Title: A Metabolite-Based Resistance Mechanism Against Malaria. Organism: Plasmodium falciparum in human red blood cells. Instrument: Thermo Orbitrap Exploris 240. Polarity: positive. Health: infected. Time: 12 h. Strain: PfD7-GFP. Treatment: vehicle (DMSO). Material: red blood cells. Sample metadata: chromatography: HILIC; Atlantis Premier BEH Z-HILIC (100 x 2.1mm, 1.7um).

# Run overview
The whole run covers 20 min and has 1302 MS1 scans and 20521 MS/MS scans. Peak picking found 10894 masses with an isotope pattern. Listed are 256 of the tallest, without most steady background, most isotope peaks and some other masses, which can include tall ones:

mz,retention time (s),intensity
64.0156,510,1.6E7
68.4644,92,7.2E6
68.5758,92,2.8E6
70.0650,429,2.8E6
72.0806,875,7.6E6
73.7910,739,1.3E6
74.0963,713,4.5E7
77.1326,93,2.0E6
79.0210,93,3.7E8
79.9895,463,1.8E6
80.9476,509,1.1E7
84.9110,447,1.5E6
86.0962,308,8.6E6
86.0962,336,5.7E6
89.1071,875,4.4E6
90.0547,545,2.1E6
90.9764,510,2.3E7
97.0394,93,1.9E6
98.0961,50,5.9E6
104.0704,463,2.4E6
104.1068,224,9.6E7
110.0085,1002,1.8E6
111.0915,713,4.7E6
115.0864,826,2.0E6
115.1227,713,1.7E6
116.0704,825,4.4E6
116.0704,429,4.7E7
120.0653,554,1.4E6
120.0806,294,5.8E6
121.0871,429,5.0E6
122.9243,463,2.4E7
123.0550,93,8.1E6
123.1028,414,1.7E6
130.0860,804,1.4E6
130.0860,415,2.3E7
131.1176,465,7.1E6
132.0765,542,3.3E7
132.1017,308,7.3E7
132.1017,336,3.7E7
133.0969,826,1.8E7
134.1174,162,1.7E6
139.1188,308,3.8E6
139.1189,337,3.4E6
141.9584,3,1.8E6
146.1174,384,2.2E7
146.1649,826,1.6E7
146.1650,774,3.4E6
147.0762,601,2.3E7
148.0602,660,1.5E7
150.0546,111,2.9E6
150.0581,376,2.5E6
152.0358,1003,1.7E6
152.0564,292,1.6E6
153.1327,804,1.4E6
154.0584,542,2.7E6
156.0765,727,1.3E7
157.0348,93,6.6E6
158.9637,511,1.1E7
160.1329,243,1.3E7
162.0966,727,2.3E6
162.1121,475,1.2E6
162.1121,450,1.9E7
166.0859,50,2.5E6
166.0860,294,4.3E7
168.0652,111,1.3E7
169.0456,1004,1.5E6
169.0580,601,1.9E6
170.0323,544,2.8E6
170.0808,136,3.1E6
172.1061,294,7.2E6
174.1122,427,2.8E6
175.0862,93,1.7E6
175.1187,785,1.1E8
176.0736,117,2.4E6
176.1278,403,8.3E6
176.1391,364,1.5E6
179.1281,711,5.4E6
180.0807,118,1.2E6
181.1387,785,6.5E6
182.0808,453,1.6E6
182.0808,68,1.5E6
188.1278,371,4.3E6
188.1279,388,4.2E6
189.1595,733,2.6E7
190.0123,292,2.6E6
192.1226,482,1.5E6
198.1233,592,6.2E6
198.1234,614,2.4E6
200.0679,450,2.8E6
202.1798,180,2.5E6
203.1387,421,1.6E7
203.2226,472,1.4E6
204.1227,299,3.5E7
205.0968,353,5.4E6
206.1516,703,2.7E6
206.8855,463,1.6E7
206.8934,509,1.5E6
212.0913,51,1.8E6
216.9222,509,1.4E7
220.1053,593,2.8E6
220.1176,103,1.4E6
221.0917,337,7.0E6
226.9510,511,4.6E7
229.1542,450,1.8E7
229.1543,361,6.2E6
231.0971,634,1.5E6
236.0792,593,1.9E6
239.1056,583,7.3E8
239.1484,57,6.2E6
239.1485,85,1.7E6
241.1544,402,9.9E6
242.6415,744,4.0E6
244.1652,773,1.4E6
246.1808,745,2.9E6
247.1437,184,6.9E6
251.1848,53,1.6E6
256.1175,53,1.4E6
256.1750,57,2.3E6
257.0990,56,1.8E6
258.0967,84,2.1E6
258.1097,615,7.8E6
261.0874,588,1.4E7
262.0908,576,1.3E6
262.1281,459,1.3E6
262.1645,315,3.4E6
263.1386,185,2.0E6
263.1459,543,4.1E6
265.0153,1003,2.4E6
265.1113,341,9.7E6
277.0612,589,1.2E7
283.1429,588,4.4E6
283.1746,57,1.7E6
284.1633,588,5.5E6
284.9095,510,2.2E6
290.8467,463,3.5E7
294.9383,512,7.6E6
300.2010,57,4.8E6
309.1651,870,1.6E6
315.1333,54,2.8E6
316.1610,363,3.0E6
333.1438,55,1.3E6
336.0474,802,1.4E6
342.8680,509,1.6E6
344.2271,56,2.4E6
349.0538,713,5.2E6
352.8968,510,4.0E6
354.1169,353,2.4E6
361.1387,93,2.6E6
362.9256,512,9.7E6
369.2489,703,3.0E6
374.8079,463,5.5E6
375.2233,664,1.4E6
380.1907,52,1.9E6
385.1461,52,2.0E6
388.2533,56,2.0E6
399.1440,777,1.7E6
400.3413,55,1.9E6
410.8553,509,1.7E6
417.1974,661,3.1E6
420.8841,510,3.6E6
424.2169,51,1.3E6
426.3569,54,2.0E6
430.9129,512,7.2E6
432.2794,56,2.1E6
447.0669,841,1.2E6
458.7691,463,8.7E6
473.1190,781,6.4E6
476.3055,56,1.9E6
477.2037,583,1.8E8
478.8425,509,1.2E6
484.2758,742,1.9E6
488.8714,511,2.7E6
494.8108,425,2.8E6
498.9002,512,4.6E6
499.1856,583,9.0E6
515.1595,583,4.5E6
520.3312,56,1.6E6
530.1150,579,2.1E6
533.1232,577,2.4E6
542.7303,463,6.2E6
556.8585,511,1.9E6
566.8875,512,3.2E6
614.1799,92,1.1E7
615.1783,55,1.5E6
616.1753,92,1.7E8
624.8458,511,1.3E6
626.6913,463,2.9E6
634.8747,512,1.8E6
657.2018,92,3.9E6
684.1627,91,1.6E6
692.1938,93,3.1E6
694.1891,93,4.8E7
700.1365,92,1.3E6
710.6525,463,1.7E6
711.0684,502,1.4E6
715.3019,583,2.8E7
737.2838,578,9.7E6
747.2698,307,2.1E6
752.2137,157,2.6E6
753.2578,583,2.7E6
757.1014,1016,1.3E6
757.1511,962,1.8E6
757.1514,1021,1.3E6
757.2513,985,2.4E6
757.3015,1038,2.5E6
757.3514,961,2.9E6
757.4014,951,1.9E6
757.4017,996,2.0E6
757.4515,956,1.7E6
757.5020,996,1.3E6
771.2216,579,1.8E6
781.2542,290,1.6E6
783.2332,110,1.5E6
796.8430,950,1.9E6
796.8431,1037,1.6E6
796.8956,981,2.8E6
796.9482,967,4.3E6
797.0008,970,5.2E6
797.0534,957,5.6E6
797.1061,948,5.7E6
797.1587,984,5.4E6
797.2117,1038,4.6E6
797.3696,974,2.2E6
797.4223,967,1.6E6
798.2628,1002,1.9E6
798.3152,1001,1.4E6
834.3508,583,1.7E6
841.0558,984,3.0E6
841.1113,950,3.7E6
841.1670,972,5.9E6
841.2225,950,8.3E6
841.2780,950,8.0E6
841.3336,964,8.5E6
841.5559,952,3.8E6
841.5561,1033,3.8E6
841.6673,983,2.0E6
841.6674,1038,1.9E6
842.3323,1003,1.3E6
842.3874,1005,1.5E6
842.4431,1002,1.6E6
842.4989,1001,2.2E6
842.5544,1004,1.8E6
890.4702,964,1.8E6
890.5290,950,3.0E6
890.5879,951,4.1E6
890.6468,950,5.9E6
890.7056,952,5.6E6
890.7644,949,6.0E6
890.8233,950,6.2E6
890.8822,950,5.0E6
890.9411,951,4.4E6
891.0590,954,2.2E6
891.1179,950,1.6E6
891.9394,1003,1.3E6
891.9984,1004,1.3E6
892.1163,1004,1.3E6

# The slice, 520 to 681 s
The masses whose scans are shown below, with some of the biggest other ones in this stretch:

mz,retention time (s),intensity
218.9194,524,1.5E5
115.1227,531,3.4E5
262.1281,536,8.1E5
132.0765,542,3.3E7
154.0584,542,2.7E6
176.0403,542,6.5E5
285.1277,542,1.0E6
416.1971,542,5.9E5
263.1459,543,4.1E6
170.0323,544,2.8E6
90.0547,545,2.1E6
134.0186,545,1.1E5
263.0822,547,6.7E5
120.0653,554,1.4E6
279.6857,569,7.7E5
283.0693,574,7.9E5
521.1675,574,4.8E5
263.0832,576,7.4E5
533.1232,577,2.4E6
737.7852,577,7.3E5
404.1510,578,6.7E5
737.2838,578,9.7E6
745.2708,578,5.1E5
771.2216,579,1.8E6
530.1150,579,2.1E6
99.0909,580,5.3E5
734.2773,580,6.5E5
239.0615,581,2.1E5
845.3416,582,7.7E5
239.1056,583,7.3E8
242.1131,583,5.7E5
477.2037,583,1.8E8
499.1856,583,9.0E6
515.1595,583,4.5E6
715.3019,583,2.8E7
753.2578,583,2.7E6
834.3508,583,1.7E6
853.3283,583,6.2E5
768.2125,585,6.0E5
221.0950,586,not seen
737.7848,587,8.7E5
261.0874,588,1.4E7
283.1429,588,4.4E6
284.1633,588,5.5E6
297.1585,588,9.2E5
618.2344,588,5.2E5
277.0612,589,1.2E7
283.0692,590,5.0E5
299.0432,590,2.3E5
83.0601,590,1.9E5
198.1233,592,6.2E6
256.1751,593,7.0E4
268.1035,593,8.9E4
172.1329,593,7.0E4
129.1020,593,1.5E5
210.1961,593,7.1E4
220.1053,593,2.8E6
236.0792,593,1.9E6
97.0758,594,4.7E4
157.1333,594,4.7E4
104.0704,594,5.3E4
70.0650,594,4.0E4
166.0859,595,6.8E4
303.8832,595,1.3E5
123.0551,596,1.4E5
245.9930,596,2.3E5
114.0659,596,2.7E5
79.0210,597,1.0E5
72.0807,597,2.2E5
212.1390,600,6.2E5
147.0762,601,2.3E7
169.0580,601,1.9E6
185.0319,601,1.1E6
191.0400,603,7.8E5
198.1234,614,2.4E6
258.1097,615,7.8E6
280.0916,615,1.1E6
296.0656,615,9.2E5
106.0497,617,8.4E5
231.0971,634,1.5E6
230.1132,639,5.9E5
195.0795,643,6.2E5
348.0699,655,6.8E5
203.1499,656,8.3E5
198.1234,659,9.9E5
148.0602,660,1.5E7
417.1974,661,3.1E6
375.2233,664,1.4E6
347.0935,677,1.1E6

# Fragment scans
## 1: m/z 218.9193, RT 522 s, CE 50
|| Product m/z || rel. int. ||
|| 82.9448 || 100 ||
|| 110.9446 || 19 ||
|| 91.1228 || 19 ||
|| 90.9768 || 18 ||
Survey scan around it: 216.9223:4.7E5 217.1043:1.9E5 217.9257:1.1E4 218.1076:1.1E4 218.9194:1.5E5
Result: Likely inorganic or metal-containing ion.

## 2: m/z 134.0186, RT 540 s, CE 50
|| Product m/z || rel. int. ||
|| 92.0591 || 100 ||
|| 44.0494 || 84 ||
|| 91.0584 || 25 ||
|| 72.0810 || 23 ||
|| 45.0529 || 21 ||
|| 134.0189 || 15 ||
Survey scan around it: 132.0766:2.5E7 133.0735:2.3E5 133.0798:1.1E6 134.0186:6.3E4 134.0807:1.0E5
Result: Formula: undetermined. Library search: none. The spectrum may be mixed.

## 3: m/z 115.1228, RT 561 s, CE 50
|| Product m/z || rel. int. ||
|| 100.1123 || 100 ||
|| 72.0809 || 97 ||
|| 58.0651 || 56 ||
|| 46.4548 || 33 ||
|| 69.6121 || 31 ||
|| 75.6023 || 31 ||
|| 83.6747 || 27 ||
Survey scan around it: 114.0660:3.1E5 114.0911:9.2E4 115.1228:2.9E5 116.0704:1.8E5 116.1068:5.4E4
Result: The ion is C6H15N2+.

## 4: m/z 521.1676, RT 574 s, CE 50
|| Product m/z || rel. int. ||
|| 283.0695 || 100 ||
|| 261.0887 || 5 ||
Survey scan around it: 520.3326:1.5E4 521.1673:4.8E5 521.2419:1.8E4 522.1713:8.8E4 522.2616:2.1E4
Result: Formula: undetermined. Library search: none.

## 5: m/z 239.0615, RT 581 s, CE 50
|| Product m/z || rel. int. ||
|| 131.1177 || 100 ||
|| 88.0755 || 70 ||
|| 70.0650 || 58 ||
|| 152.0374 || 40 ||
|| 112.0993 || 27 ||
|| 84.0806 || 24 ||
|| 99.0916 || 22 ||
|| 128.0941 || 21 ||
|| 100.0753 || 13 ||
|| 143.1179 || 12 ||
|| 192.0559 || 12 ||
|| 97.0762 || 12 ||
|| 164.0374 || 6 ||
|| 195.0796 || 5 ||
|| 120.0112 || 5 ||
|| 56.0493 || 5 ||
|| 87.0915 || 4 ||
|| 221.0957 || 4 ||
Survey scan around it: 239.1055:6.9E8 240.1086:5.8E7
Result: By mass alone: 100.0753 C5H10NO+, 97.0762 C5H9N2+, 84.0806 C5H10N+, 70.0650 C4H8N+. Commonly read as 84.0806 (lysine or pipecolate immonium), 70.0650 (proline immonium), though other structures fit. Formula: undetermined. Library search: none. The spectrum may be mixed.

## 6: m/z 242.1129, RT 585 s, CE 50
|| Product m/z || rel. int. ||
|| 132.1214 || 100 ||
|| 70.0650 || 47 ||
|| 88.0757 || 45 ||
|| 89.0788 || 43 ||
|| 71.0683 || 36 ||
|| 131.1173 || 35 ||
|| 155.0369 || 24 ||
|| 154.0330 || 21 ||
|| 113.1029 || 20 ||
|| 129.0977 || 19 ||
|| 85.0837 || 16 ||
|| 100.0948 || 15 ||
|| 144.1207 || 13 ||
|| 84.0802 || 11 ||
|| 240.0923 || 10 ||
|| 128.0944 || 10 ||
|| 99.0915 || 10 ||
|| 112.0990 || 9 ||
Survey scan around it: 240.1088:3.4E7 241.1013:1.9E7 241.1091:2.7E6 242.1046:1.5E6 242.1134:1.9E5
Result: By mass alone: 99.0915 C5H11N2+, 88.0757 C4H10NO+, 84.0802 C5H10N+, 70.0650 C4H8N+. Commonly read as 70.0650 (proline immonium), though other structures fit. Formula: undetermined. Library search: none. The spectrum may be mixed.

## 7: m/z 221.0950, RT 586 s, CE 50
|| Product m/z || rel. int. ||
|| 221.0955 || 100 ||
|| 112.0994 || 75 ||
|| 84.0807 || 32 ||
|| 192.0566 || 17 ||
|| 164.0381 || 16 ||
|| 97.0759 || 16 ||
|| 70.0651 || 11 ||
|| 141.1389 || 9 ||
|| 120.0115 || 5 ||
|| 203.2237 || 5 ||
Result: Tentatively 4-(2-Hydroxyethyl)-1-piperazineethanesulfonic acid, O=S(=O)(O)CCN1CCN(CCO)CC1 (C8H18N2O4S, [M+H-H2O]+). Class: Diazinanes.
Structure candidates, most likely first:
4-(2-Hydroxyethyl)-1-piperazineethanesulfonic acid, O=S(=O)(O)CCN1CCN(CCO)CC1 as [M+H-H2O]+, p=0.66
C=CN1CCN(CCS(=O)(=O)O)CC1 as [M+H]+ (in silico), p=0.03
other, p=0.31
Peak formulas, by exact mass:
m/z 70.0651 C4H8N+
m/z 84.0807 C5H10N+
m/z 97.0759 C5H9N2+
m/z 120.0115 C3H6NO2S+
m/z 141.1389 C8H17N2+ loss of SO3
m/z 164.0381 C5H10NO3S+ loss of C3H7N
m/z 221.0955 C8H17N2O3S+ precursor

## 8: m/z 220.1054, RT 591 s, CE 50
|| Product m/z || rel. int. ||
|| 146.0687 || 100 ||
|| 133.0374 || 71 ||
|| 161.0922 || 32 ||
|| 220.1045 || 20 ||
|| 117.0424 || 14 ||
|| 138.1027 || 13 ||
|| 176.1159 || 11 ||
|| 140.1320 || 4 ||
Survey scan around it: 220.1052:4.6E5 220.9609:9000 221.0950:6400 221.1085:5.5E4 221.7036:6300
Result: Tentatively Hercynine, C[N+](C)(C)C(Cc1cnc[nH]1)C(=O)[O-] (C9H15N3O2, [M+Na]+). Class: Carboxylic acids and derivatives.
Structure candidates for C9H15N3O2 [M+Na]+, most likely first:
Hercynine, C[N+](C)(C)C(Cc1cnc[nH]1)C(=O)[O-], p=0.58
other, p=0.42
Peak formulas, by exact mass:
m/z 117.0424 C5H6N2Na+
m/z 133.0374 C5H6N2NaO+ loss of C4H9NO
m/z 138.1027 C7H12N3+ loss of C2H3NaO2
m/z 146.0687 C6H9N3Na+ loss of C3H6O2
m/z 176.1159 C8H15N3Na+ loss of CO2
m/z 220.1045 C9H15N3NaO2+ precursor

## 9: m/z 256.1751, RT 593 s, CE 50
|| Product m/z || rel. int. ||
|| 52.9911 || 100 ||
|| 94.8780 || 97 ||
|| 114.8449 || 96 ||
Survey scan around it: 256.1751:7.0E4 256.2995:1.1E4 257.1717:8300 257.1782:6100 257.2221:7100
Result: Ion formula probably C10H26NO6+. This ion alone may not settle the call. Much of the strong signal is not assigned to this ion.

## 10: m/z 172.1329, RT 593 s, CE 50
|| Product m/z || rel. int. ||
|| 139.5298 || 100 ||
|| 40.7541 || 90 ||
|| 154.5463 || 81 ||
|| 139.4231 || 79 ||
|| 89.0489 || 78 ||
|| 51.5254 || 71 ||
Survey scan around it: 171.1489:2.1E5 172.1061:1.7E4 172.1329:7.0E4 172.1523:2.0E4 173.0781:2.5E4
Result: The ion is C9H18NO2+. This scan alone may not settle the call. Much of the strong signal is not assigned to this ion.

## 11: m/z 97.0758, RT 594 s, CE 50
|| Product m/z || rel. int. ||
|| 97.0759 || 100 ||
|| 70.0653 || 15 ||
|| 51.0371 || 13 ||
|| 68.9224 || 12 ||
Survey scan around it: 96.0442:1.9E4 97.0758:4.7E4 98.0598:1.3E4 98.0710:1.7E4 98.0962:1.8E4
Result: The ion is C5H9N2+.

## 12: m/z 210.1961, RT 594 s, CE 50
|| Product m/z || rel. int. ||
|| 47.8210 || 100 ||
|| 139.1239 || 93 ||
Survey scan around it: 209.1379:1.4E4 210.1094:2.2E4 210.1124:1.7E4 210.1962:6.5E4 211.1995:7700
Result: The ion is C12H24N3+. This scan alone may not settle the call. Much of the strong signal is not assigned to this ion.

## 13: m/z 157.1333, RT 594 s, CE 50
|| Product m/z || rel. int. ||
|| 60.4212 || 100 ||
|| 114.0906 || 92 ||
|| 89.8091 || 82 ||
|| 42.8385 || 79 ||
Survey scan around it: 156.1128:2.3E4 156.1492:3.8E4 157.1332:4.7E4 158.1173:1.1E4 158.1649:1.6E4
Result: The ion is C8H17N2O+. This scan alone may not settle the call. Much of the strong signal is not assigned to this ion.

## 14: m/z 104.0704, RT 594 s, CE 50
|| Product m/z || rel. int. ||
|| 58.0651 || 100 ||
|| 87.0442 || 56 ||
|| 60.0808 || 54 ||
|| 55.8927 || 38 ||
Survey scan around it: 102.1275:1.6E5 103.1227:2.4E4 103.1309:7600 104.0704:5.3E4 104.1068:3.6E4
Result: The ion is C4H10NO2+.
Peak formulas, by exact mass:
m/z 58.0651 C3H8N+ loss of CH2O2
m/z 60.0808 C3H10N+ loss of CO2
m/z 87.0442 C4H7O2+ loss of NH3

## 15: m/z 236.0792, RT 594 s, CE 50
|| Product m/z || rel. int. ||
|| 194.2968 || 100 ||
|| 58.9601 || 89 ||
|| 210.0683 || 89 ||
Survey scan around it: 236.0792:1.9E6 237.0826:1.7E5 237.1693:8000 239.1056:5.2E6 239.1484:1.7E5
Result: Comes out with scan 8, and the two masses fit one molecule, C9H15N3O2, as [M+Na]+ there and [M+K]+ here. So this ion is probably C9H15KN3O2+.

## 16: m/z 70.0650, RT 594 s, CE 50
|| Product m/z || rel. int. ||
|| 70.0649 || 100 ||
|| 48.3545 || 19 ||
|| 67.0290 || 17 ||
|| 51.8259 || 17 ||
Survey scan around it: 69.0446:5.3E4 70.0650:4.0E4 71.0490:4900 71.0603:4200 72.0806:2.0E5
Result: The ion is C4H8N+. May be an in-source fragment.

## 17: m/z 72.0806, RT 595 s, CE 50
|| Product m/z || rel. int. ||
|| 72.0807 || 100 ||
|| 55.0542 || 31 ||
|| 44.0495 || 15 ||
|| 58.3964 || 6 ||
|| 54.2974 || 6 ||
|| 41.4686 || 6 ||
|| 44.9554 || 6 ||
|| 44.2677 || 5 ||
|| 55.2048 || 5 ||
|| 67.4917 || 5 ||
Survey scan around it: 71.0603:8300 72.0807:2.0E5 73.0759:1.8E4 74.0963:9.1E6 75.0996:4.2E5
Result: Ion C4H10N+, likely [M+H]+ of C4H9N; structure open.
Structure candidates for C4H9N [M+H]+, most likely first:
Pyrrolidine, C1CCNC1, p=0.06
butan-1-imine, CCCC=N, p=0.04
2,3-dimethylaziridine, CC1NC1C, p=0.04
other, p=0.86
Peak formulas, by exact mass:
m/z 44.0495 C2H6N+ loss of C2H4
m/z 55.0542 C4H7+ loss of NH3
m/z 72.0807 C4H10N+ precursor

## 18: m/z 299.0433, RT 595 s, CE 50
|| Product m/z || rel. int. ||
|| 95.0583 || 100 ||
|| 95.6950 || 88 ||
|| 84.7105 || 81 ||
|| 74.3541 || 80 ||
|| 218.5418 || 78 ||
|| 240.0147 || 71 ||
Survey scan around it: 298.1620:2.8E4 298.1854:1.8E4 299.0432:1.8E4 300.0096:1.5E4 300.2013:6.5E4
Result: Ion formula probably C8H17KN2NaO4S+. This ion alone may not settle the call. Much of the strong signal is not assigned to this ion. The spectrum may be mixed.

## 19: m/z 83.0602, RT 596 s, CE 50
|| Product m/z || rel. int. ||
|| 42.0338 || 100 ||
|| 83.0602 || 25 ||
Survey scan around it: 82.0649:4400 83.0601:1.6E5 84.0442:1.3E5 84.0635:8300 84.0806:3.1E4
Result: The ion is C4H7N2+. This scan alone may not settle the call.
Peak formulas, by exact mass:
m/z 42.0338 C2H4N+ loss of C2H3N
m/z 83.0602 C4H7N2+ precursor

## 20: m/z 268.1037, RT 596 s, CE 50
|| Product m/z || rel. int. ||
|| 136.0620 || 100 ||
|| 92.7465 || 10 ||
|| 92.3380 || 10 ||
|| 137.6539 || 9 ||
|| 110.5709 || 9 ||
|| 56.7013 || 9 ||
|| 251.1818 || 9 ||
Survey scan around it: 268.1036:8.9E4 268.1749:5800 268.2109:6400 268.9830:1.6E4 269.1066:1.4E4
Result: The ion is C10H14N5O4+. This scan alone may not settle the call.
Structure candidates for C10H13N5O4 [M+H]+, most likely first:
2-(hydroxymethyl)-5-(2-imino-1H-purin-9-yl)oxolane-3,4-diol, N=c1nc2c(c[nH]1)ncn2C1OC(CO)C(O)C1O, p=0.12
Adenosine, Nc1ncnc2c1ncn2C1OC(CO)C(O)C1O, p=0.04
2-(6-aminopurin-9-yl)oxane-3,4,5-triol, Nc1ncnc2c1ncn2C1OCC(O)C(O)C1O, p=0.03
other, p=0.81
Peak formulas, by exact mass:
m/z 136.0620 C5H6N5+

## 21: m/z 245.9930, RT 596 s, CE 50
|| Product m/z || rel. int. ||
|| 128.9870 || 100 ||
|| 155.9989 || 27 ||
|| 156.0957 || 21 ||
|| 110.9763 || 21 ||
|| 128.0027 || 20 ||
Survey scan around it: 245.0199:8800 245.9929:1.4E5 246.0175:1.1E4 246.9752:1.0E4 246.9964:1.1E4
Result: Likely inorganic or metal-containing ion.

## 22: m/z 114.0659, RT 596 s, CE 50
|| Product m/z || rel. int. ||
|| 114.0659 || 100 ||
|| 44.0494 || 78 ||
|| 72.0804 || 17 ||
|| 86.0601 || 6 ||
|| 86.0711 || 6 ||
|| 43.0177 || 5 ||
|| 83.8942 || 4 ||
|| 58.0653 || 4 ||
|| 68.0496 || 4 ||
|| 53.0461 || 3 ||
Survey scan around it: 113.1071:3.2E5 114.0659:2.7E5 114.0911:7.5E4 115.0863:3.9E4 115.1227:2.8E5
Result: Likely Creatinine, CN1CC(=O)NC1=N (C4H7N3O, [M+H]+). Class: Carboxylic acids and derivatives.
Structure candidates for C4H7N3O [M+H]+, most likely first:
Creatinine, CN1CC(=O)NC1=N, p=0.87
other, p=0.13
Peak formulas, by exact mass:
m/z 43.0177 C2H3O+ loss of C2H5N3
m/z 44.0494 C2H6N+ loss of C2H2N2O
m/z 58.0653 C3H8N+ loss of CN2O
m/z 86.0711 C3H8N3+ loss of CO
m/z 114.0659 C4H8N3O+ precursor

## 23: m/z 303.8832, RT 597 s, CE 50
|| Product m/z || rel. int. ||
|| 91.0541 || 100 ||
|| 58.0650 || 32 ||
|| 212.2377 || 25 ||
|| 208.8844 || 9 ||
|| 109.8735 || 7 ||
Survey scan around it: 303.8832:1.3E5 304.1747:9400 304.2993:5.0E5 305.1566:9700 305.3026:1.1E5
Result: By mass alone: 91.0541 C7H7+, 58.0650 C3H8N+. Commonly read as 91.0541 (benzyl or tropylium), though other structures fit. Formula: undetermined. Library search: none. The spectrum may be mixed.

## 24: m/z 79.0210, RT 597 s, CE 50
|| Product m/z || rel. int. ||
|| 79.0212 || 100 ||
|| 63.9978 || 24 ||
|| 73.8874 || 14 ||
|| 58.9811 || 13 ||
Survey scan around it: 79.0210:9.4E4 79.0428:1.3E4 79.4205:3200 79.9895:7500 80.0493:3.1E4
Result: Ion formula probably C2H7OS+.

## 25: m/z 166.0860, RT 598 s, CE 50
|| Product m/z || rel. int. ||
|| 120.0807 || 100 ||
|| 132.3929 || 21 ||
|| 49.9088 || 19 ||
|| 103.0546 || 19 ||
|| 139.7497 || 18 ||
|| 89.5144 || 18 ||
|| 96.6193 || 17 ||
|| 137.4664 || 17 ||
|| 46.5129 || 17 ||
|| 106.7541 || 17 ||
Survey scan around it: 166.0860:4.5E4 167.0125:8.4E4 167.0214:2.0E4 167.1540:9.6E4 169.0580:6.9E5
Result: Ion C9H12NO2+, likely [M+H]+ of C9H11NO2; structure open. Much of the strong signal is not assigned to this ion.

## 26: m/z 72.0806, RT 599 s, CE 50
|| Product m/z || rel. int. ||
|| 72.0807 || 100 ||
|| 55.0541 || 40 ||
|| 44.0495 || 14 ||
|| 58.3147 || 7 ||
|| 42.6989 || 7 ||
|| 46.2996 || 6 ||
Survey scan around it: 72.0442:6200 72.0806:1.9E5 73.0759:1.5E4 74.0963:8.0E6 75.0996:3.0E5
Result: Ion C4H10N+, likely [M+H]+ of C4H9N; structure open.
Structure candidates, most likely first:
Pyrrolidine, C1CCNC1 as [M+H]+, p=0.22
1-aminobutan-2-ol, CCC(O)CN as [M+H-H2O]+, p=0.03
other, p=0.75
Peak formulas, by exact mass:
m/z 44.0495 C2H6N+ loss of C2H4
m/z 55.0541 C4H7+ loss of NH3
m/z 72.0807 C4H10N+ precursor

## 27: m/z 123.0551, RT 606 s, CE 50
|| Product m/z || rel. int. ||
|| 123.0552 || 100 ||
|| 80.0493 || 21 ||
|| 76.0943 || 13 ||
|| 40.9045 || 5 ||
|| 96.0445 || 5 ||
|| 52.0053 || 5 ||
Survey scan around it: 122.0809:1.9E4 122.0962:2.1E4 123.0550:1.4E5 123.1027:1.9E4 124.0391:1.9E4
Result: Tentatively Isonicotinamide, NC(=O)c1ccncc1 or a related isomer (C6H6N2O, [M+H]+).
Peak formulas, by exact mass:
m/z 52.0053 C2N2+•
m/z 80.0493 C5H6N+ loss of HNCO
m/z 96.0445 C5H6NO+ loss of HCN
m/z 123.0552 C6H7N2O+ precursor

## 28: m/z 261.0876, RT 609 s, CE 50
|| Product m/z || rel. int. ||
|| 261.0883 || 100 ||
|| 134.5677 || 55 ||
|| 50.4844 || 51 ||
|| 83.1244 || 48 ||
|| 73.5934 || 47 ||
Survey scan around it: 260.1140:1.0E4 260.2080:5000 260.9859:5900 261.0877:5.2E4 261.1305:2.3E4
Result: The ion is C8H18N2NaO4S+. This ion alone may not settle the call. Much of the strong signal is not assigned to this ion.

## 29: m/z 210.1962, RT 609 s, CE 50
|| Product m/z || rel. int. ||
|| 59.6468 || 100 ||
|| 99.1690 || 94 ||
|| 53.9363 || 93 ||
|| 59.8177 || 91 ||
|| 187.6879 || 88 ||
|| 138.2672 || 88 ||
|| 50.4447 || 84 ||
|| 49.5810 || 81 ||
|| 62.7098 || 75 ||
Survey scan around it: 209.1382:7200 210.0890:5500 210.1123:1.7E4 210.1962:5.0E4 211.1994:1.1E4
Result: Ion formula probably C12H24N3+. This scan alone may not settle the call. Much of the strong signal is not assigned to this ion.

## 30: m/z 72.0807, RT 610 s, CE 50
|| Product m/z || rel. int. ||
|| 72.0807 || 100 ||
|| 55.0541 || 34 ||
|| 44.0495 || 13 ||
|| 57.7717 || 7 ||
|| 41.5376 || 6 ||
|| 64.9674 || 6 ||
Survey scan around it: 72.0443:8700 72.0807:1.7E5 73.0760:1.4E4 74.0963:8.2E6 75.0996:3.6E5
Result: Ion C4H10N+, likely [M+H]+ of C4H9N; structure open.
Structure candidates for C4H9N [M+H]+, most likely first:
Pyrrolidine, C1CCNC1, p=0.18
other, p=0.82
Peak formulas, by exact mass:
m/z 44.0495 C2H6N+ loss of C2H4
m/z 55.0541 C4H7+ loss of NH3
m/z 72.0807 C4H10N+ precursor

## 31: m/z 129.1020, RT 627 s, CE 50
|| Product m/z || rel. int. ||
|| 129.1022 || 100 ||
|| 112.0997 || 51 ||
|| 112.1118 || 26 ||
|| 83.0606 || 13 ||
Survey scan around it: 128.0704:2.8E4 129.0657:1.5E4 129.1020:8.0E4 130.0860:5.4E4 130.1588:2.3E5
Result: The ion is C6H13N2O+.
Structure candidates for C6H12N2O [M+H]+, most likely first:
1-oxido-4-aza-1-azoniabicyclo[2.2.2]octane, [O-][N+]12CCN(CC1)CC2, p=0.22
6-hydroxy-1,6-diazabicyclo[3.2.1]octane, ON1CN2CCCC1C2, p=0.04
other, p=0.74
Peak formulas, by exact mass:
m/z 83.0606 C4H7N2+ loss of C2H6O
m/z 129.1022 C6H13N2O+ precursor

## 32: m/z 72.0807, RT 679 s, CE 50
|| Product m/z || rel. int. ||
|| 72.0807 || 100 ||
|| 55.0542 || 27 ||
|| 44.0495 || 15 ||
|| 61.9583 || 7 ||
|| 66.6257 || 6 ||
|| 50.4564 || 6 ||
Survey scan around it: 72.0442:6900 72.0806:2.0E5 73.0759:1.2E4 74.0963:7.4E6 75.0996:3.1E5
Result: Ion C4H10N+, likely [M+H]+ of C4H9N; structure open.
Structure candidates for C4H9N [M+H]+, most likely first:
Pyrrolidine, C1CCNC1, p=0.18
other, p=0.82
Peak formulas, by exact mass:
m/z 44.0495 C2H6N+ loss of C2H4
m/z 55.0542 C4H7+ loss of NH3
m/z 72.0807 C4H10N+ precursor

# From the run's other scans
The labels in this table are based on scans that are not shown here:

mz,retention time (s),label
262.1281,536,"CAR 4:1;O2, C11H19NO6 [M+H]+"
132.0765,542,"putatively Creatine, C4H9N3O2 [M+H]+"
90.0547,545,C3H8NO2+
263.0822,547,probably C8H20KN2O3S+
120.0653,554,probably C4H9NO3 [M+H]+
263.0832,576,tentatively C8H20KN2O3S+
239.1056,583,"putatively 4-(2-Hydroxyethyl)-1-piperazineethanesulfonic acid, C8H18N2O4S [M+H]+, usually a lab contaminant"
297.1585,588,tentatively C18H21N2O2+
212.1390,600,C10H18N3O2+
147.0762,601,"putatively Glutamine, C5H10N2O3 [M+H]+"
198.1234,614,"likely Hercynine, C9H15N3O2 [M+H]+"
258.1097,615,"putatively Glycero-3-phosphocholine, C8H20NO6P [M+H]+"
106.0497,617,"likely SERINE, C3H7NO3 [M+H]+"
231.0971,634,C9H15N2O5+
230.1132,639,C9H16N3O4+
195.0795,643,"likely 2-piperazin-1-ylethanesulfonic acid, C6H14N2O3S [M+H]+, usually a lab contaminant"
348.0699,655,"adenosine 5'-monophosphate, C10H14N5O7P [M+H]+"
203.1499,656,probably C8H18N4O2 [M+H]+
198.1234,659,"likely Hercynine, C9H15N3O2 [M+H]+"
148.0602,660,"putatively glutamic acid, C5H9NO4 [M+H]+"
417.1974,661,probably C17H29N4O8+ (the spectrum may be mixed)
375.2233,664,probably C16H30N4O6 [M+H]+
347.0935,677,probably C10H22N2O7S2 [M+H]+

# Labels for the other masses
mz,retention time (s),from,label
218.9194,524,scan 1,probably an inorganic or metal-containing ion
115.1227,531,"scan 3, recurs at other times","probably C6H15N2+ (perhaps background, or a peak's tail)"
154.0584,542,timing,probably [M+Na]+ of the molecule that gives 132.0765 (putatively Creatine)
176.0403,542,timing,probably [M+2Na-H]+ of the molecule that gives 132.0765 (putatively Creatine)
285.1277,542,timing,probably [2M+Na]+ of the molecule that gives 132.0765 (putatively Creatine)
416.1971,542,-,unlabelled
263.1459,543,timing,probably [2M+H]+ of the molecule that gives 132.0765 (putatively Creatine)
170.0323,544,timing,probably [M+K]+ of the molecule that gives 132.0765 (putatively Creatine)
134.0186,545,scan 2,unlabelled
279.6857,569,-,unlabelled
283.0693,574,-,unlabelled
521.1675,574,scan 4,unlabelled
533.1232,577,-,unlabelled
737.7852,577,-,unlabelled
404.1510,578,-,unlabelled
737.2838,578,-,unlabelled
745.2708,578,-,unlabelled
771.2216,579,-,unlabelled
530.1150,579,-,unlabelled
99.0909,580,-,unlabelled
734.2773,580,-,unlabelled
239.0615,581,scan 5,unlabelled
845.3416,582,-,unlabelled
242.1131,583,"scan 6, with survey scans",probably an isotope peak of 239.1056
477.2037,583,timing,"probably [2M+H]+ of the molecule that gives 239.1056 (C8H18N2O4S), usually a lab contaminant"
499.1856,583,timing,"probably [2M+Na]+ of the molecule that gives 239.1056 (C8H18N2O4S), usually a lab contaminant"
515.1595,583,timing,"probably [2M+K]+ of the molecule that gives 239.1056 (C8H18N2O4S), usually a lab contaminant"
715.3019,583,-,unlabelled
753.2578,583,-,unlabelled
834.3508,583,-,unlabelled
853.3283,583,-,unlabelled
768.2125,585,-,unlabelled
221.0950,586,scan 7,"tentatively 4-(2-Hydroxyethyl)-1-piperazineethanesulfonic acid, C8H18N2O4S [M+H-H2O]+, usually a lab contaminant (not in the survey scan, so doubtful)"
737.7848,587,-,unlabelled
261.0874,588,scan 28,"probably C8H18N2NaO4S+ (the spectrum may be mixed), which with 277.0612 and 283.0692 fits [M+Na]+ of C8H18N2O4S"
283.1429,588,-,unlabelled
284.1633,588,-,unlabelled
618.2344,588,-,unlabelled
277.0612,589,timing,probably [M+K]+ of the molecule that gives 261.0874 (C8H18N2O4S)
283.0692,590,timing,probably [M+2Na-H]+ of the molecule that gives 261.0874 (C8H18N2O4S)
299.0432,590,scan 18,tentatively C8H17KN2NaO4S+ (the spectrum may be mixed)
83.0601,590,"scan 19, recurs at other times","probably C4H7N2+ (perhaps background, or a peak's tail)"
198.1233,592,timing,probably [M+H]+ of the molecule that gives 220.1053 (tentatively Hercynine)
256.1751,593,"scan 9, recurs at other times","tentatively C10H26NO6+ (the spectrum may be mixed) (perhaps background, or a peak's tail)"
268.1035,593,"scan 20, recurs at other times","probably C10H14N5O4+ (perhaps background, or a peak's tail)"
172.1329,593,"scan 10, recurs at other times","probably C9H18NO2+ (the spectrum may be mixed) (perhaps background, or a peak's tail)"
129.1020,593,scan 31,C6H13N2O+
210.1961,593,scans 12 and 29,probably C12H24N3+ (the spectrum may be mixed)
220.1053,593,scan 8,"tentatively Hercynine, C9H15N3O2 [M+Na]+"
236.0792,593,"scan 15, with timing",probably [M+K]+ of the molecule that gives 220.1053 (tentatively Hercynine)
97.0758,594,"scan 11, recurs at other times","probably C5H9N2+ (perhaps background, or a peak's tail)"
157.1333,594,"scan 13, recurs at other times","probably C8H17N2O+ (the spectrum may be mixed) (perhaps background, or a peak's tail)"
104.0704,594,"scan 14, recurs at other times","C4H10NO2+ (perhaps background, or a peak's tail)"
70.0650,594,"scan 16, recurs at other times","probably C4H8N+ (perhaps background, or a peak's tail)"
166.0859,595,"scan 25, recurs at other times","probably C9H11NO2 [M+H]+ (the spectrum may be mixed) (perhaps background, or a peak's tail)"
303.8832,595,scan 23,unlabelled
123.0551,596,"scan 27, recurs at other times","tentatively Isonicotinamide or an isomer, C6H6N2O [M+H]+ (perhaps background, or a peak's tail)"
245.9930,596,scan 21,probably an inorganic or metal-containing ion
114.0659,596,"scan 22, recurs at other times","likely Creatinine, C4H7N3O [M+H]+ (perhaps background, or a peak's tail)"
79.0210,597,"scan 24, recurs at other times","tentatively C2H7OS+ (perhaps background, or a peak's tail)"
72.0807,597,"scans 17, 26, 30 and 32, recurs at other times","probably C4H9N [M+H]+ (perhaps background, or a peak's tail)"
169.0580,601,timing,probably [M+Na]+ of the molecule that gives 147.0762 (putatively Glutamine)
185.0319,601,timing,probably [M+K]+ of the molecule that gives 147.0762 (putatively Glutamine)
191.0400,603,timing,probably [M+2Na-H]+ of the molecule that gives 147.0762 (putatively Glutamine)
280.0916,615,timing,probably [M+Na]+ of the molecule that gives 258.1097 (putatively Glycero-3-phosphocholine)
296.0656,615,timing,probably [M+K]+ of the molecule that gives 258.1097 (putatively Glycero-3-phosphocholine)

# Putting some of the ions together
- At 542 s, 6 masses probably come from one molecule, putatively Creatine (C4H9N3O2): 132.0765 [M+H]+, 154.0584 [M+Na]+, 170.0323 [M+K]+, 176.0403 [M+2Na-H]+, 263.1459 [2M+H]+ and 285.1277 [2M+Na]+.
- At 583 s, 4 masses probably come from one molecule, putatively 4-(2-Hydroxyethyl)-1-piperazineethanesulfonic acid (C8H18N2O4S), usually a lab contaminant: 239.1056 [M+H]+, 477.2037 [2M+H]+, 499.1856 [2M+Na]+ and 515.1595 [2M+K]+.
- At 588 s, 3 masses probably come from one molecule, C8H18N2O4S: 261.0874 [M+Na]+, 277.0612 [M+K]+ and 283.0692 [M+2Na-H]+.
- At 593 s, 3 masses probably come from one molecule, tentatively Hercynine (C9H15N3O2): 220.1053 [M+Na]+, 198.1233 [M+H]+ and 236.0792 [M+K]+.
- At 601 s, 4 masses probably come from one molecule, putatively Glutamine (C5H10N2O3): 147.0762 [M+H]+, 169.0580 [M+Na]+, 185.0319 [M+K]+ and 191.0400 [M+2Na-H]+.
- At 615 s, 3 masses probably come from one molecule, putatively Glycero-3-phosphocholine (C8H20NO6P): 258.1097 [M+H]+, 280.0916 [M+Na]+ and 296.0656 [M+K]+.